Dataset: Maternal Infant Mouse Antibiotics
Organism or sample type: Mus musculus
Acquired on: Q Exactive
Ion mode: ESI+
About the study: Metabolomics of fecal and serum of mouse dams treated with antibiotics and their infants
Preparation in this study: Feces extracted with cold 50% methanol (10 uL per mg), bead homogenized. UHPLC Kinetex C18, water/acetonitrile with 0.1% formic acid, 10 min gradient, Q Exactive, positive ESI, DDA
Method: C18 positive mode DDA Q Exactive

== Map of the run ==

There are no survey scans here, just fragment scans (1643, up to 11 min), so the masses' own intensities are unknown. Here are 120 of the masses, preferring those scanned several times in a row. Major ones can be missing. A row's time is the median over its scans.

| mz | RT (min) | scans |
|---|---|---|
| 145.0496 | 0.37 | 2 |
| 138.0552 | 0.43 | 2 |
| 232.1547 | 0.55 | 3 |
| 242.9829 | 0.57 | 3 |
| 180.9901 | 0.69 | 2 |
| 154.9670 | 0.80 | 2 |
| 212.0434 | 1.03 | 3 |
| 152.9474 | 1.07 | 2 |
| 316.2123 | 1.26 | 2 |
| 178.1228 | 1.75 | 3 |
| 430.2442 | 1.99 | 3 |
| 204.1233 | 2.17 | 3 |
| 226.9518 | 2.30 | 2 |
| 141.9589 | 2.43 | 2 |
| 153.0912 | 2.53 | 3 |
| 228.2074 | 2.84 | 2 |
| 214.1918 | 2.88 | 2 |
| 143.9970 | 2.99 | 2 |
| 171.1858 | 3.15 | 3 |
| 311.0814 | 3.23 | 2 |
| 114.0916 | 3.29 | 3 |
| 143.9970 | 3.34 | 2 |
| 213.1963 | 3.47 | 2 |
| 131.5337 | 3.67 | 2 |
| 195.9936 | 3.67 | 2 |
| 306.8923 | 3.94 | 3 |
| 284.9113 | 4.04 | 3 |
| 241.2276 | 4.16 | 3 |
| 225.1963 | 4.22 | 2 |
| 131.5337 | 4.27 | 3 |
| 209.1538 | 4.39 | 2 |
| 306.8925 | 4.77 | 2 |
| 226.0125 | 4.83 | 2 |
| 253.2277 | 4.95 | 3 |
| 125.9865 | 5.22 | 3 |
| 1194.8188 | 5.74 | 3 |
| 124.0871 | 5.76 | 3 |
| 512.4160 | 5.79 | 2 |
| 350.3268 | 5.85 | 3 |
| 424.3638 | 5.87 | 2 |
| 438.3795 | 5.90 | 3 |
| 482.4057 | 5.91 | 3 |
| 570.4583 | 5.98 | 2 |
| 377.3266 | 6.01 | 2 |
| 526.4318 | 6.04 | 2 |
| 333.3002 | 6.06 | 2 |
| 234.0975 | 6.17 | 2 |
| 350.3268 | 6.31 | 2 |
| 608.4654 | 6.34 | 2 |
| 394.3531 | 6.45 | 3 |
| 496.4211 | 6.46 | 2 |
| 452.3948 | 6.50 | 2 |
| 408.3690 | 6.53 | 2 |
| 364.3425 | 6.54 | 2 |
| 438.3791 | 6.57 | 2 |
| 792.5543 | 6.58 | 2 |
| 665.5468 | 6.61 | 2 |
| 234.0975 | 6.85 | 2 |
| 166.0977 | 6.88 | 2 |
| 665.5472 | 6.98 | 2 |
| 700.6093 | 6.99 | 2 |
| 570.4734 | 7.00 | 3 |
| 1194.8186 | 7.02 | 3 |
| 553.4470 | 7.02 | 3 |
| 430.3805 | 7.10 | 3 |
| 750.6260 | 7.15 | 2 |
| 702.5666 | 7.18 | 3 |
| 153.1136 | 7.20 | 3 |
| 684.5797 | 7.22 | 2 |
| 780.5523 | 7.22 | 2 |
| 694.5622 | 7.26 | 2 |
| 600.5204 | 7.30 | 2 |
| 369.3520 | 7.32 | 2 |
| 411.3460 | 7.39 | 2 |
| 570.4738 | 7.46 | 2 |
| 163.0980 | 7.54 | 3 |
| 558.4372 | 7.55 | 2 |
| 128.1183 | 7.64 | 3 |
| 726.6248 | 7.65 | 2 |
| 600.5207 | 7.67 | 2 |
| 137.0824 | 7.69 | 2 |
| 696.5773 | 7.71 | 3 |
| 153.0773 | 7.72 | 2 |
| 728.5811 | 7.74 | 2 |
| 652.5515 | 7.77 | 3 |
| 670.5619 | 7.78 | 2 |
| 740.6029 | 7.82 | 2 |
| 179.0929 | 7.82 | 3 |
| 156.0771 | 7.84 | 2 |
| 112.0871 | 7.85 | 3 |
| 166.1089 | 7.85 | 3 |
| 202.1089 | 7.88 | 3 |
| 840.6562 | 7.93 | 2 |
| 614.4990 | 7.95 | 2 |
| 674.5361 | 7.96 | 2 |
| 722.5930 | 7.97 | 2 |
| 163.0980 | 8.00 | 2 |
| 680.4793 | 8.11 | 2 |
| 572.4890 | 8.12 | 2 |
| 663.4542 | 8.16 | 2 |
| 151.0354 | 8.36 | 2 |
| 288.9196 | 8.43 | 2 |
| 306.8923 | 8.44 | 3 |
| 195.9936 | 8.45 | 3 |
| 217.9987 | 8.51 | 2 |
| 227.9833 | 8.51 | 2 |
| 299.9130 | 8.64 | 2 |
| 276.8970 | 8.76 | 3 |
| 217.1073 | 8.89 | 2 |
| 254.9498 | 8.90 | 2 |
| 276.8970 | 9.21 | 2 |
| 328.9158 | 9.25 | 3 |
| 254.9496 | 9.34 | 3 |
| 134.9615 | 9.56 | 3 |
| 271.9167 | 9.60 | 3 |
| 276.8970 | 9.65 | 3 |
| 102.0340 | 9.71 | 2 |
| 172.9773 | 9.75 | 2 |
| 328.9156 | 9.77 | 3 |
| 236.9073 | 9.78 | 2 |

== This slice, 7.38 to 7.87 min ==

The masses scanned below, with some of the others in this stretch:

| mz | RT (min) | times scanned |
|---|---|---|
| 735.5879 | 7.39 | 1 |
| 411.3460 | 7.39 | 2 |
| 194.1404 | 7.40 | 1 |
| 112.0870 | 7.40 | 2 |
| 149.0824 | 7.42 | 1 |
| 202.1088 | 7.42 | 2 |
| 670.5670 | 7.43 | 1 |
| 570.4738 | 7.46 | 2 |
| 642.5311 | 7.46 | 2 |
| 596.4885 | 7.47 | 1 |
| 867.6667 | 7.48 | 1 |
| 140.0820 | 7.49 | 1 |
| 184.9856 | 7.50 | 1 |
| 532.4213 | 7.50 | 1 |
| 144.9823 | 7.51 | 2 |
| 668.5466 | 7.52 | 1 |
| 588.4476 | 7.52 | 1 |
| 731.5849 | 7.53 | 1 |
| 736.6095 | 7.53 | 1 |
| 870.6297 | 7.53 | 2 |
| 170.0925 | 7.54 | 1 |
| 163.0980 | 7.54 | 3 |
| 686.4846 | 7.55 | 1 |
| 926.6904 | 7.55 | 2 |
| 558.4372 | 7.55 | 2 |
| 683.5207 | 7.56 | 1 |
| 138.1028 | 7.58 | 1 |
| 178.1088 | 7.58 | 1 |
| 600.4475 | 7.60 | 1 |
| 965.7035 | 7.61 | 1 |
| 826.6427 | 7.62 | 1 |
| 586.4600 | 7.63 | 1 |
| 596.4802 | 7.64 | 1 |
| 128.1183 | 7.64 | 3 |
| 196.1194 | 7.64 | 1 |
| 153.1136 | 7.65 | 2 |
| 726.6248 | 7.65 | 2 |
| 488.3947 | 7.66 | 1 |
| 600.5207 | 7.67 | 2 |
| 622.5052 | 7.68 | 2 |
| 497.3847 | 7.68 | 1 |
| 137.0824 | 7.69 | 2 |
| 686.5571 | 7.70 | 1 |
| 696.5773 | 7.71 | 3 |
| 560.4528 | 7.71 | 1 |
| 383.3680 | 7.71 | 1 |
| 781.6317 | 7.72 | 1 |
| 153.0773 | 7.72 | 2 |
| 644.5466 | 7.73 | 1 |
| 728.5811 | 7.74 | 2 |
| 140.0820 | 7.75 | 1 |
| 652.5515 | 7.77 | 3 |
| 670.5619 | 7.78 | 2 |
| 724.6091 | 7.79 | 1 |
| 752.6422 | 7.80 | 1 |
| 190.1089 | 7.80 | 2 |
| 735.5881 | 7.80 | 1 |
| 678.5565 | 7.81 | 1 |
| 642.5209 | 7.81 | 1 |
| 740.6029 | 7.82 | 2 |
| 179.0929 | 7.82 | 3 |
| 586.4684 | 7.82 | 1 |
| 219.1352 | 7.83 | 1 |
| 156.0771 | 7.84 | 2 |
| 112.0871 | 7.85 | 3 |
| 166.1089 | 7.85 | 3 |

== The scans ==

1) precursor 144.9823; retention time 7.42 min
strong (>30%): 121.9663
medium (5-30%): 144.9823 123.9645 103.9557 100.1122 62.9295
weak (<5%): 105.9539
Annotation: Reads as inorganic or metal-containing ion.

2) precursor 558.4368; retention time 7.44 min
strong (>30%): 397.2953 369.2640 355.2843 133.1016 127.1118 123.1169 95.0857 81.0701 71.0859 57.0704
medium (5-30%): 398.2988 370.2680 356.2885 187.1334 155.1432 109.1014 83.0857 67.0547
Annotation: Tentative composition C31H60NO7+.
Peak formulas, by exact mass:
  57.0704 = C4H9+
  67.0547 = C5H7+
  71.0859 = C5H11+
  81.0701 = C6H9+
  83.0857 = C6H11+
  95.0857 = C7H11+
  109.1014 = C8H13+
  123.1169 = C9H15+
  127.1118 = C8H15O+
  133.1016 = C10H13+
  155.1432 = C10H19O+
  187.1334 = C10H19O3+
  355.2843 = C21H39O4+
  369.2640 = C21H37O5+ (loss of C10H23NO2)
  397.2953 = C23H41O5+ (loss of C8H19NO2)

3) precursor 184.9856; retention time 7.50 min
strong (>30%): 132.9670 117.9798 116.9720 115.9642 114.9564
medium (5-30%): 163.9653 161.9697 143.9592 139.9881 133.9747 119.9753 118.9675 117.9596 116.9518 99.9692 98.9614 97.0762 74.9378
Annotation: Reads as inorganic or metal-containing ion. A better scan would help confirm this.

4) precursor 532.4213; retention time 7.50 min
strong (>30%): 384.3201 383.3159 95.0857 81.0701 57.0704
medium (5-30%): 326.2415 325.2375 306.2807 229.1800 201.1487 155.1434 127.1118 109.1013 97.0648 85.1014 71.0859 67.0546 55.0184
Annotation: Tentative composition C29H58NO7+.
Peak formulas, by exact mass:
  55.0184 = C3H3O+
  57.0704 = C4H9+
  67.0546 = C5H7+
  71.0859 = C5H11+
  81.0701 = C6H9+
  85.1014 = C6H13+
  95.0857 = C7H11+
  97.0648 = C6H9O+
  109.1013 = C8H13+
  127.1118 = C8H15O+
  155.1434 = C10H19O+
  201.1487 = C11H21O3+
  229.1800 = C13H25O3+
  383.3159 = C23H43O4+ (loss of C6H15NO3)

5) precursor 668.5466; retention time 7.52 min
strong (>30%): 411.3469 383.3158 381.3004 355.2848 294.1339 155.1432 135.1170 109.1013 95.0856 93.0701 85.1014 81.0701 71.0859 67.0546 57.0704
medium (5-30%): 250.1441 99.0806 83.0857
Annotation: Tentative composition C39H74NO7+. This ion alone may not settle the call.
Peak formulas, by exact mass:
  57.0704 = C4H9+
  67.0546 = C5H7+
  71.0859 = C5H11+
  81.0701 = C6H9+
  83.0857 = C6H11+
  85.1014 = C6H13+
  93.0701 = C7H9+
  95.0856 = C7H11+
  99.0806 = C6H11O+
  109.1013 = C8H13+
  135.1170 = C10H15+
  155.1432 = C10H19O+
  250.1441 = C14H20NO3+
  294.1339 = C15H20NO5+
  355.2848 = C21H39O4+
  381.3004 = C23H41O4+
  383.3158 = C23H43O4+
  411.3469 = C25H47O4+

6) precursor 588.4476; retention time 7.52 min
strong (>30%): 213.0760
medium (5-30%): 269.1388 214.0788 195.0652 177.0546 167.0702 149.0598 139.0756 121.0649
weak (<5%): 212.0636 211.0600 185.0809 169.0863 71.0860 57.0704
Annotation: C32H62NO8+; most likely C32H58O8 as [M+NH4]+. No structure assigned. Likely class: Carboxylic acids and derivatives.
Chance of each structure for C32H58O8 [M+NH4]+:
  tris(2-ethylhexyl) 2-acetyloxypropane-1,2,3-tricarboxylate, CCCCC(CC)COC(=O)CC(CC(=O)OCC(CC)CCCC)(OC(C)=O)C(=O)OCC(CC)CCCC 27%
  not listed 73%
Peak formulas, by exact mass:
  121.0649 = C8H9O+
  139.0756 = C8H11O2+
  149.0598 = C9H9O2+
  167.0702 = C9H11O3+
  177.0546 = C10H9O3+
  185.0809 = C9H13O4+
  195.0652 = C10H11O4+
  211.0600 = C10H11O5+
  213.0760 = C10H13O5+
  269.1388 = C14H21O5+

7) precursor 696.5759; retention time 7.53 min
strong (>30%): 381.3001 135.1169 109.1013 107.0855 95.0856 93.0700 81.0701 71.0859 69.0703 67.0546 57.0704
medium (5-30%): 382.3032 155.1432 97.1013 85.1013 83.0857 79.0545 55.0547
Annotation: Tentative composition C41H78NO7+.
Peak formulas, by exact mass:
  55.0547 = C4H7+
  57.0704 = C4H9+
  67.0546 = C5H7+
  69.0703 = C5H9+
  71.0859 = C5H11+
  79.0545 = C6H7+
  81.0701 = C6H9+
  83.0857 = C6H11+
  85.1013 = C6H13+
  93.0700 = C7H9+
  95.0856 = C7H11+
  97.1013 = C7H13+
  107.0855 = C8H11+
  109.1013 = C8H13+
  135.1169 = C10H15+
  155.1432 = C10H19O+
  381.3001 = C23H41O4+

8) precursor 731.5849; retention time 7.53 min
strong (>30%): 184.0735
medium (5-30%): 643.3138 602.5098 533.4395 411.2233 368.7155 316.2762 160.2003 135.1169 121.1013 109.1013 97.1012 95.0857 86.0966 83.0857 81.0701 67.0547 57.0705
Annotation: Fragments with one fitting formula: 135.1169 C10H15+, 121.1013 C9H13+, 109.1013 C8H13+, 97.1012 C7H13+, 95.0857 C7H11+, 86.0966 C5H12N+, 83.0857 C6H11+, 81.0701 C6H9+, 67.0547 C5H7+, 57.0705 C4H9+.

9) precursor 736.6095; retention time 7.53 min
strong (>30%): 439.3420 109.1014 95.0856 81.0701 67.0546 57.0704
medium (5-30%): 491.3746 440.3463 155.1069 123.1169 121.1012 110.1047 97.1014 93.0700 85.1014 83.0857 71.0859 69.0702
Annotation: C44H82NO7+; most likely C44H78O7 as [M+NH4]+. No structure assigned.
Chance of each structure for C44H78O7 [M+NH4]+:
  CCC=CCCCCOC(CCCCC(=O)OCC(CO)COC(=O)CCCCCCCC=CCC=CCCCCC)OCCCCC=CCC 9%
  CCCCCC=CCC=CCCCCCCCC(=O)OCC(CO)COC(=O)CCC(OCCC=CCCCCC)OCCC=CCCCCC 8%
  not listed 83%
Peak formulas, by exact mass:
  57.0704 = C4H9+
  67.0546 = C5H7+
  69.0702 = C5H9+
  71.0859 = C5H11+
  81.0701 = C6H9+
  83.0857 = C6H11+
  85.1014 = C6H13+
  93.0700 = C7H9+
  95.0856 = C7H11+
  97.1014 = C7H13+
  109.1014 = C8H13+
  121.1012 = C9H13+
  123.1169 = C9H15+
  155.1069 = C9H15O2+
  439.3420 = C26H47O5+
  491.3746 = C30H51O5+

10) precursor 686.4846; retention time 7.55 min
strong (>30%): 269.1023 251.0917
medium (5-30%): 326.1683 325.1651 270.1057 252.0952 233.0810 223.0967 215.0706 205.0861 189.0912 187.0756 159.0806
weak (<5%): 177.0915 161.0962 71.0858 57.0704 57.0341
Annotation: C37H68NO10+; most likely C37H64O10 as [M+NH4]+. No structure assigned.
Peak formulas, by exact mass:
  57.0341 = C3H5O+
  71.0858 = C5H11+
  159.0806 = C11H11O+
  177.0915 = C11H13O2+
  187.0756 = C12H11O2+
  189.0912 = C12H13O2+
  205.0861 = C12H13O3+
  215.0706 = C13H11O3+
  223.0967 = C12H15O4+
  233.0810 = C13H13O4+
  251.0917 = C13H15O5+
  269.1023 = C13H17O6+
  325.1651 = C17H25O6+

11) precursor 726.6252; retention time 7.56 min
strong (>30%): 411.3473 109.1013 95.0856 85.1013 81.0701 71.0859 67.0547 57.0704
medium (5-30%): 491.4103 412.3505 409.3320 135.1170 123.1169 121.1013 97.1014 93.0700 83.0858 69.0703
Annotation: C43H84NO7+ fits the precursor's mass; [M+H]+ of C43H83NO7. Structure not assigned.
Peak formulas, by exact mass:
  57.0704 = C4H9+
  67.0547 = C5H7+
  69.0703 = C5H9+
  71.0859 = C5H11+
  81.0701 = C6H9+
  83.0858 = C6H11+
  85.1013 = C6H13+
  93.0700 = C7H9+
  95.0856 = C7H11+
  97.1014 = C7H13+
  109.1013 = C8H13+
  121.1013 = C9H13+
  123.1169 = C9H15+
  135.1170 = C10H15+
  409.3320 = C25H45O4+
  411.3473 = C25H47O4+

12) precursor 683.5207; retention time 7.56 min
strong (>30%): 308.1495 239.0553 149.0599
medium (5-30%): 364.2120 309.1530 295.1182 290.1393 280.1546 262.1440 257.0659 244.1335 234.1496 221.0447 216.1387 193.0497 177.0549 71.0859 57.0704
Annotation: Tentative composition C38H71N2O8+.
Peak formulas, by exact mass:
  57.0704 = C4H9+
  71.0859 = C5H11+
  149.0599 = C9H9O2+
  177.0549 = C10H9O3+
  193.0497 = C10H9O4+
  216.1387 = C14H18NO+
  221.0447 = C11H9O5+
  234.1496 = C14H20NO2+
  239.0553 = C11H11O6+
  244.1335 = C15H18NO2+
  257.0659 = C11H13O7+
  262.1440 = C15H20NO3+
  280.1546 = C15H22NO4+
  290.1393 = C16H20NO4+
  295.1182 = C15H19O6+
  308.1495 = C16H22NO5+
  364.2120 = C20H30NO5+

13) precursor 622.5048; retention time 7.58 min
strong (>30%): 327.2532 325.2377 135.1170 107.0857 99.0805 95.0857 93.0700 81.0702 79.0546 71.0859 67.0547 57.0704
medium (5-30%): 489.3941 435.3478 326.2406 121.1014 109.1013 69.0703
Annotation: Tentative composition C35H69NNaO6+. This ion alone may not settle the call.
Peak formulas, by exact mass:
  57.0704 = C4H9+
  67.0547 = C5H7+
  69.0703 = C5H9+
  71.0859 = C5H11+
  79.0546 = C6H7+
  81.0702 = C6H9+
  93.0700 = C7H9+
  95.0857 = C7H11+
  99.0805 = C6H11O+
  107.0857 = C8H11+
  109.1013 = C8H13+
  121.1014 = C9H13+
  135.1170 = C10H15+
  325.2377 = C19H33O4+
  327.2532 = C19H35O4+

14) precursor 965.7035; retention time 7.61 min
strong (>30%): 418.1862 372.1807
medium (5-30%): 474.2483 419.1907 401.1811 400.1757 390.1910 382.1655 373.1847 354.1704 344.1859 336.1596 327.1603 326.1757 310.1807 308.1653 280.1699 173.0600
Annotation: Tentative composition C61H98KO6+. This ion alone may not settle the call. Some main peaks are unassigned, so the spectrum may be mixed.

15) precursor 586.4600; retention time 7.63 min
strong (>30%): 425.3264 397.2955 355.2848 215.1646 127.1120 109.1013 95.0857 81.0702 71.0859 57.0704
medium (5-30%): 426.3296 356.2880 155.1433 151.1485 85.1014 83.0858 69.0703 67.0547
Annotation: Ranked ion formulas (unconfirmed): C33H65NO5P+ 0.32. Fragments with one fitting formula: 155.1433 C10H19O+, 151.1485 C11H19+, 127.1120 C8H15O+, 109.1013 C8H13+, 95.0857 C7H11+, 85.1014 C6H13+, 83.0858 C6H11+, 81.0702 C6H9+, 71.0859 C5H11+, 69.0703 C5H9+, 67.0547 C5H7+, 57.0704 C4H9+.

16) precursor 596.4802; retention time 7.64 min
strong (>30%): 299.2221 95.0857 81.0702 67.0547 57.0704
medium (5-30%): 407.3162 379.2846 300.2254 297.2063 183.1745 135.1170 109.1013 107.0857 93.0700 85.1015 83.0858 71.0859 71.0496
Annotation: Ranked ion formulas (unconfirmed): C35H67NO4P+ 0.16. Fragments with one fitting formula: 135.1170 C10H15+, 109.1013 C8H13+, 107.0857 C8H11+, 95.0857 C7H11+, 93.0700 C7H9+, 85.1015 C6H13+, 83.0858 C6H11+, 81.0702 C6H9+, 71.0859 C5H11+, 71.0496 C4H7O+, 67.0547 C5H7+, 57.0704 C4H9+.

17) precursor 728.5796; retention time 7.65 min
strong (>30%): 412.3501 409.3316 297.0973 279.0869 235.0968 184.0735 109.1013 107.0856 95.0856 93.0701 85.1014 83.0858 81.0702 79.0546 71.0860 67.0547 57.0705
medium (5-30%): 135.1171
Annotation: Fragments with one fitting formula: 135.1171 C10H15+, 109.1013 C8H13+, 107.0856 C8H11+, 95.0856 C7H11+, 93.0701 C7H9+, 85.1014 C6H13+, 83.0858 C6H11+, 81.0702 C6H9+, 79.0546 C6H7+, 71.0860 C5H11+, 67.0547 C5H7+, 57.0705 C4H9+.

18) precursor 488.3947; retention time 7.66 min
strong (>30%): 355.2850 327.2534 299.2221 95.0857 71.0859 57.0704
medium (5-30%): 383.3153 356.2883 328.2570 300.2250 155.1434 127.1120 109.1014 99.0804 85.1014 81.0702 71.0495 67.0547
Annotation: Tentative composition C27H54NO6+.
Peak formulas, by exact mass:
  57.0704 = C4H9+
  67.0547 = C5H7+
  71.0495 = C4H7O+
  71.0859 = C5H11+
  81.0702 = C6H9+
  85.1014 = C6H13+
  95.0857 = C7H11+
  99.0804 = C6H11O+
  109.1014 = C8H13+
  127.1120 = C8H15O+
  155.1434 = C10H19O+
  299.2221 = C17H31O4+ (loss of C10H23NO2)
  327.2534 = C19H35O4+ (loss of C8H19NO2)
  355.2850 = C21H39O4+ (loss of C6H15NO2)
  383.3153 = C23H43O4+ (loss of C4H11NO2)

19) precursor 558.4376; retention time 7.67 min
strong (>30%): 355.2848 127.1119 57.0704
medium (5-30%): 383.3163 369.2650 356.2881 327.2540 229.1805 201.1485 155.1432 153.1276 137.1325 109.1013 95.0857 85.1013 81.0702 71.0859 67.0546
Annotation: Tentative composition C31H60NO7+.
Peak formulas, by exact mass:
  57.0704 = C4H9+
  67.0546 = C5H7+
  71.0859 = C5H11+
  81.0702 = C6H9+
  85.1013 = C6H13+
  95.0857 = C7H11+
  109.1013 = C8H13+
  127.1119 = C8H15O+
  137.1325 = C10H17+
  153.1276 = C10H17O+
  155.1432 = C10H19O+
  201.1485 = C11H21O3+
  229.1805 = C13H25O3+
  327.2540 = C19H35O4+
  355.2848 = C21H39O4+
  369.2650 = C21H37O5+ (loss of C10H23NO2)
  383.3163 = C23H43O4+ (loss of C8H17NO3)

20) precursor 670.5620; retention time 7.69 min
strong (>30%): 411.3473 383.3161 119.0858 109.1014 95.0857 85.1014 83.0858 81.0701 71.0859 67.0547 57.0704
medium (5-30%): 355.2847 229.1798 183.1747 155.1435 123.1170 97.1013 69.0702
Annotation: Tentative composition C39H76NO7+.
Peak formulas, by exact mass:
  57.0704 = C4H9+
  67.0547 = C5H7+
  69.0702 = C5H9+
  71.0859 = C5H11+
  81.0701 = C6H9+
  83.0858 = C6H11+
  85.1014 = C6H13+
  95.0857 = C7H11+
  97.1013 = C7H13+
  109.1014 = C8H13+
  119.0858 = C9H11+
  123.1170 = C9H15+
  155.1435 = C10H19O+
  183.1747 = C12H23O+
  229.1798 = C13H25O3+
  355.2847 = C21H39O4+
  383.3161 = C23H43O4+
  411.3473 = C25H47O4+

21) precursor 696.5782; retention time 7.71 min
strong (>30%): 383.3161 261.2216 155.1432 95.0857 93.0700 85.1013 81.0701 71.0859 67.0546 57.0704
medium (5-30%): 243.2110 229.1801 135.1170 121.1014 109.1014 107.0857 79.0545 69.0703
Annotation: Tentative composition C41H78NO7+.
Peak formulas, by exact mass:
  57.0704 = C4H9+
  67.0546 = C5H7+
  69.0703 = C5H9+
  71.0859 = C5H11+
  79.0545 = C6H7+
  81.0701 = C6H9+
  85.1013 = C6H13+
  93.0700 = C7H9+
  95.0857 = C7H11+
  107.0857 = C8H11+
  109.1014 = C8H13+
  121.1014 = C9H13+
  135.1170 = C10H15+
  155.1432 = C10H19O+
  229.1801 = C13H25O3+
  243.2110 = C18H27+
  261.2216 = C18H29O+
  383.3161 = C23H43O4+

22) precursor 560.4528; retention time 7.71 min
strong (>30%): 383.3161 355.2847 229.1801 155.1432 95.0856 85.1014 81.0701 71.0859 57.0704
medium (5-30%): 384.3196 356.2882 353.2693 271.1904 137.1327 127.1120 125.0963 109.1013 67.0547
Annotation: Tentative composition C31H62NO7+.
Peak formulas, by exact mass:
  57.0704 = C4H9+
  67.0547 = C5H7+
  71.0859 = C5H11+
  81.0701 = C6H9+
  85.1014 = C6H13+
  95.0856 = C7H11+
  109.1013 = C8H13+
  125.0963 = C8H13O+
  127.1120 = C8H15O+
  137.1327 = C10H17+
  155.1432 = C10H19O+
  229.1801 = C13H25O3+
  271.1904 = C15H27O4+
  355.2847 = C21H39O4+
  383.3161 = C23H43O4+ (loss of C8H19NO3)

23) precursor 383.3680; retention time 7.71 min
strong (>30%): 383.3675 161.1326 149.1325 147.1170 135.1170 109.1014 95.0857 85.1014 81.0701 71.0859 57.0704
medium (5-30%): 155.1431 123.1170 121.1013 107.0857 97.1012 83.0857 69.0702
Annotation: Ion formula C28H47+; adduct and structure open. Likely class: Steroids and steroid derivatives.
Chance of each structure:
  Campesterol, CC(C)C(C)CCC(C)C1CCC2C3CC=C4CC(O)CCC4(C)C3CCC12C as [M+H-H2O]+ 26%
  6alpha-hydroxycampestanol, CC(C)C(C)CCC(C)C1CCC2C3CC(O)C4CC(O)CCC4(C)C3CCC12C as [M+H-2H2O]+ 4%
  not listed 70%
Peak formulas, by exact mass:
  57.0704 = C4H9+
  69.0702 = C5H9+
  71.0859 = C5H11+
  81.0701 = C6H9+
  83.0857 = C6H11+
  85.1014 = C6H13+
  95.0857 = C7H11+
  97.1012 = C7H13+
  107.0857 = C8H11+
  109.1014 = C8H13+
  121.1013 = C9H13+
  123.1170 = C9H15+
  135.1170 = C10H15+
  147.1170 = C11H15+
  149.1325 = C11H17+
  161.1326 = C12H17+
  383.3675 = precursor

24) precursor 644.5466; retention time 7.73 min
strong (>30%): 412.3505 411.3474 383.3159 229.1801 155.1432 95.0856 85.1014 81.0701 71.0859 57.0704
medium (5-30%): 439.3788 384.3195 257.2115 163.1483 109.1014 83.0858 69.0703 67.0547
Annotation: Ion formula C37H74NO7+; adduct and structure open. Likely class: Glycerolipids.
Peak formulas, by exact mass:
  57.0704 = C4H9+
  67.0547 = C5H7+
  69.0703 = C5H9+
  71.0859 = C5H11+
  81.0701 = C6H9+
  83.0858 = C6H11+
  85.1014 = C6H13+
  95.0856 = C7H11+
  109.1014 = C8H13+
  155.1432 = C10H19O+
  163.1483 = C12H19+
  229.1801 = C13H25O3+
  257.2115 = C15H29O3+
  383.3159 = C23H43O4+
  411.3474 = C25H47O4+
  439.3788 = C27H51O4+

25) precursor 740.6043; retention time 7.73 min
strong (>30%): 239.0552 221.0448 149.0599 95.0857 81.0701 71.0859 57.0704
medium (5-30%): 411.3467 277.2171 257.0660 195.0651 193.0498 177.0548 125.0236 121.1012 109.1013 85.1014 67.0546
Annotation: Tentative composition C43H82NO8+.
Peak formulas, by exact mass:
  57.0704 = C4H9+
  67.0546 = C5H7+
  71.0859 = C5H11+
  81.0701 = C6H9+
  85.1014 = C6H13+
  95.0857 = C7H11+
  109.1013 = C8H13+
  121.1012 = C9H13+
  125.0236 = C6H5O3+
  149.0599 = C9H9O2+
  177.0548 = C10H9O3+
  193.0498 = C10H9O4+
  195.0651 = C10H11O4+
  221.0448 = C11H9O5+
  239.0552 = C11H11O6+
  257.0660 = C11H13O7+
  277.2171 = C18H29O2+
  411.3467 = C25H47O4+

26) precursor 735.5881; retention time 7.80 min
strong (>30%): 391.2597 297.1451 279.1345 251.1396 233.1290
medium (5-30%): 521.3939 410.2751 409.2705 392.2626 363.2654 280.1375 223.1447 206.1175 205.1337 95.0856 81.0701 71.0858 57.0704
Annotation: Ranked ion formulas (unconfirmed): C43H79N2O7+ 0.49. Fragments with one fitting formula: 95.0856 C7H11+, 81.0701 C6H9+, 71.0858 C5H11+, 57.0704 C4H9+.

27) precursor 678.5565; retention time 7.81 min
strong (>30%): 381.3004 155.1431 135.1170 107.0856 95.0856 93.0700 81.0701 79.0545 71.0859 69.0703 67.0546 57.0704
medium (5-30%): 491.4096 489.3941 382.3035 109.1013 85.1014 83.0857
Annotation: Fragments with one fitting formula: 155.1431 C10H19O+, 135.1170 C10H15+, 109.1013 C8H13+, 107.0856 C8H11+, 95.0856 C7H11+, 93.0700 C7H9+, 85.1014 C6H13+, 83.0857 C6H11+, 81.0701 C6H9+, 79.0545 C6H7+, 71.0859 C5H11+, 69.0703 C5H9+, 67.0546 C5H7+, 57.0704 C4H9+.

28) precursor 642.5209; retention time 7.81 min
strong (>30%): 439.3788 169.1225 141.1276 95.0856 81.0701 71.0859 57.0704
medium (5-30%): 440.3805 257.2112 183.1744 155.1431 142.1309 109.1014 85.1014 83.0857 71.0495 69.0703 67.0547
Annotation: Ranked ion formulas (unconfirmed): C39H68N3O4+ 0.10. Fragments with one fitting formula: 169.1225 C10H17O2+, 155.1431 C10H19O+, 141.1276 C9H17O+, 109.1014 C8H13+, 95.0856 C7H11+, 85.1014 C6H13+, 83.0857 C6H11+, 81.0701 C6H9+, 71.0859 C5H11+, 71.0495 C4H7O+, 69.0703 C5H9+, 67.0547 C5H7+, 57.0704 C4H9+.

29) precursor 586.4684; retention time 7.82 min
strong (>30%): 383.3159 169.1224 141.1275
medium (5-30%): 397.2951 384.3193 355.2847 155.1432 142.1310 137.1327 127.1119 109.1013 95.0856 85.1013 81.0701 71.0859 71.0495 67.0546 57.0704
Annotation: Tentative composition C33H64NO7+.
Peak formulas, by exact mass:
  57.0704 = C4H9+
  67.0546 = C5H7+
  71.0495 = C4H7O+
  71.0859 = C5H11+
  81.0701 = C6H9+
  85.1013 = C6H13+
  95.0856 = C7H11+
  109.1013 = C8H13+
  127.1119 = C8H15O+
  137.1327 = C10H17+
  141.1275 = C9H17O+
  155.1432 = C10H19O+
  169.1224 = C10H17O2+
  355.2847 = C21H39O4+
  383.3159 = C23H43O4+
  397.2951 = C23H41O5+ (loss of C10H23NO2)

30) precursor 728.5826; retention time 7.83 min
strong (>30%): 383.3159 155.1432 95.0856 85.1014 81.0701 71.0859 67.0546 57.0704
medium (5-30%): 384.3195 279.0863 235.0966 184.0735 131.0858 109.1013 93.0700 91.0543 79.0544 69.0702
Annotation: Tentative composition C43H79NNaO6+. This ion alone may not settle the call.
Peak formulas, by exact mass:
  57.0704 = C4H9+
  67.0546 = C5H7+
  69.0702 = C5H9+
  71.0859 = C5H11+
  79.0544 = C6H7+
  81.0701 = C6H9+
  85.1014 = C6H13+
  91.0543 = C7H7+
  93.0700 = C7H9+
  95.0856 = C7H11+
  109.1013 = C8H13+
  131.0858 = C10H11+
  155.1432 = C10H19O+
  235.0966 = C13H15O4+
  383.3159 = C23H43O4+

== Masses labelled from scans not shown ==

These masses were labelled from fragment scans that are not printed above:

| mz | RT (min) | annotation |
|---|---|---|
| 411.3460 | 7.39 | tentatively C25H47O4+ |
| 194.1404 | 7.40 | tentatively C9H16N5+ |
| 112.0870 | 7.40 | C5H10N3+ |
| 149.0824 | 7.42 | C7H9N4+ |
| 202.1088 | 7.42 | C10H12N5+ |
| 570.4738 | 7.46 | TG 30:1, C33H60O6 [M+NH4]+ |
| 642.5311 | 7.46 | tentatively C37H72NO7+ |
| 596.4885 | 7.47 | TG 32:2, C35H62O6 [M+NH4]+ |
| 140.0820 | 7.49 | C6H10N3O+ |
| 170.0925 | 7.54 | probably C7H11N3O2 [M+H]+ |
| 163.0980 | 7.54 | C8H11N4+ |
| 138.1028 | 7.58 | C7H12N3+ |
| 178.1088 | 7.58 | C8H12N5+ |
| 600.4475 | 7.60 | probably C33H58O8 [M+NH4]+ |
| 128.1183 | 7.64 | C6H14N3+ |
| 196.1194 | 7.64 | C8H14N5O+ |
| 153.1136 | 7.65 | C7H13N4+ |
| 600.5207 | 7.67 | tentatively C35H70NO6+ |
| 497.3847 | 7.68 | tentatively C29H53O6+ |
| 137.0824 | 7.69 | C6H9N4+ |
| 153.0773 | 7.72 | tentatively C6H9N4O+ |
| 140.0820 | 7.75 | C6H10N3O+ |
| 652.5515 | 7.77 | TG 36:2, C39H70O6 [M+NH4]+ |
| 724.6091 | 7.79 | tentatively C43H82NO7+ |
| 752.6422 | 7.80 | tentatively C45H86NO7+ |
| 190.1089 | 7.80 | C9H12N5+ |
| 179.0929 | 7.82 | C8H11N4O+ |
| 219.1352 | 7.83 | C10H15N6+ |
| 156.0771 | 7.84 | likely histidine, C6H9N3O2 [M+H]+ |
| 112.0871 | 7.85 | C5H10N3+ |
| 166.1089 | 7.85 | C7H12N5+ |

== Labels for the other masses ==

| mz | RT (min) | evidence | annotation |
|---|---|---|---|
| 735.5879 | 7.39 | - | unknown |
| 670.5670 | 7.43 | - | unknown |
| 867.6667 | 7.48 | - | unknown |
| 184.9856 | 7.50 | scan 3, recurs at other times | probably an inorganic or metal-containing ion (perhaps background, or a peak's tail) |
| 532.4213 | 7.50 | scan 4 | tentatively C29H58NO7+ |
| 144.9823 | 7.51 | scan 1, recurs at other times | probably an inorganic or metal-containing ion (perhaps background, or a peak's tail) |
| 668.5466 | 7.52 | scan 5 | tentatively C39H74NO7+ |
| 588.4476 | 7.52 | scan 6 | probably C32H58O8 [M+NH4]+ |
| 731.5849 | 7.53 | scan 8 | unknown |
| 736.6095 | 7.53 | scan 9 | probably C44H78O7 [M+NH4]+ |
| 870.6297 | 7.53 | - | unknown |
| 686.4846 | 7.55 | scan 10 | probably C37H64O10 [M+NH4]+ |
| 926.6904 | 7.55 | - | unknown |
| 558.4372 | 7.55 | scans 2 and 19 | tentatively C31H60NO7+ |
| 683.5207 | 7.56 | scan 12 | tentatively C38H71N2O8+ |
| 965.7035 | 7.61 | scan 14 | tentatively C61H98KO6+ (the spectrum may be mixed) |
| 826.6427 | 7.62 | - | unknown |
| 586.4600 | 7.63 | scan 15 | unknown |
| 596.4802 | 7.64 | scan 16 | unknown |
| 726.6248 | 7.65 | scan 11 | probably C43H83NO7 [M+H]+ |
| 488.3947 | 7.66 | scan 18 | tentatively C27H54NO6+ |
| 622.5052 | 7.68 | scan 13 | tentatively C35H69NNaO6+ |
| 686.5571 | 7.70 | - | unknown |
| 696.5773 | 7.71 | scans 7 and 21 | tentatively C41H78NO7+ |
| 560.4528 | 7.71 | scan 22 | tentatively C31H62NO7+ |
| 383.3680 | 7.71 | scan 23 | C28H47+ |
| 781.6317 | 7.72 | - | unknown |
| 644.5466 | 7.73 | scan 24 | C37H74NO7+ |
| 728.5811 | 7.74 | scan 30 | tentatively C43H79NNaO6+ |
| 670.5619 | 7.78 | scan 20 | tentatively C39H76NO7+ |
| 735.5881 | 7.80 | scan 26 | unknown |
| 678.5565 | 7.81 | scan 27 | unknown |
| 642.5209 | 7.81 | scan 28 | unknown |
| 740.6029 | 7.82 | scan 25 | tentatively C43H82NO8+ |
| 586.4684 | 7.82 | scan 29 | tentatively C33H64NO7+ |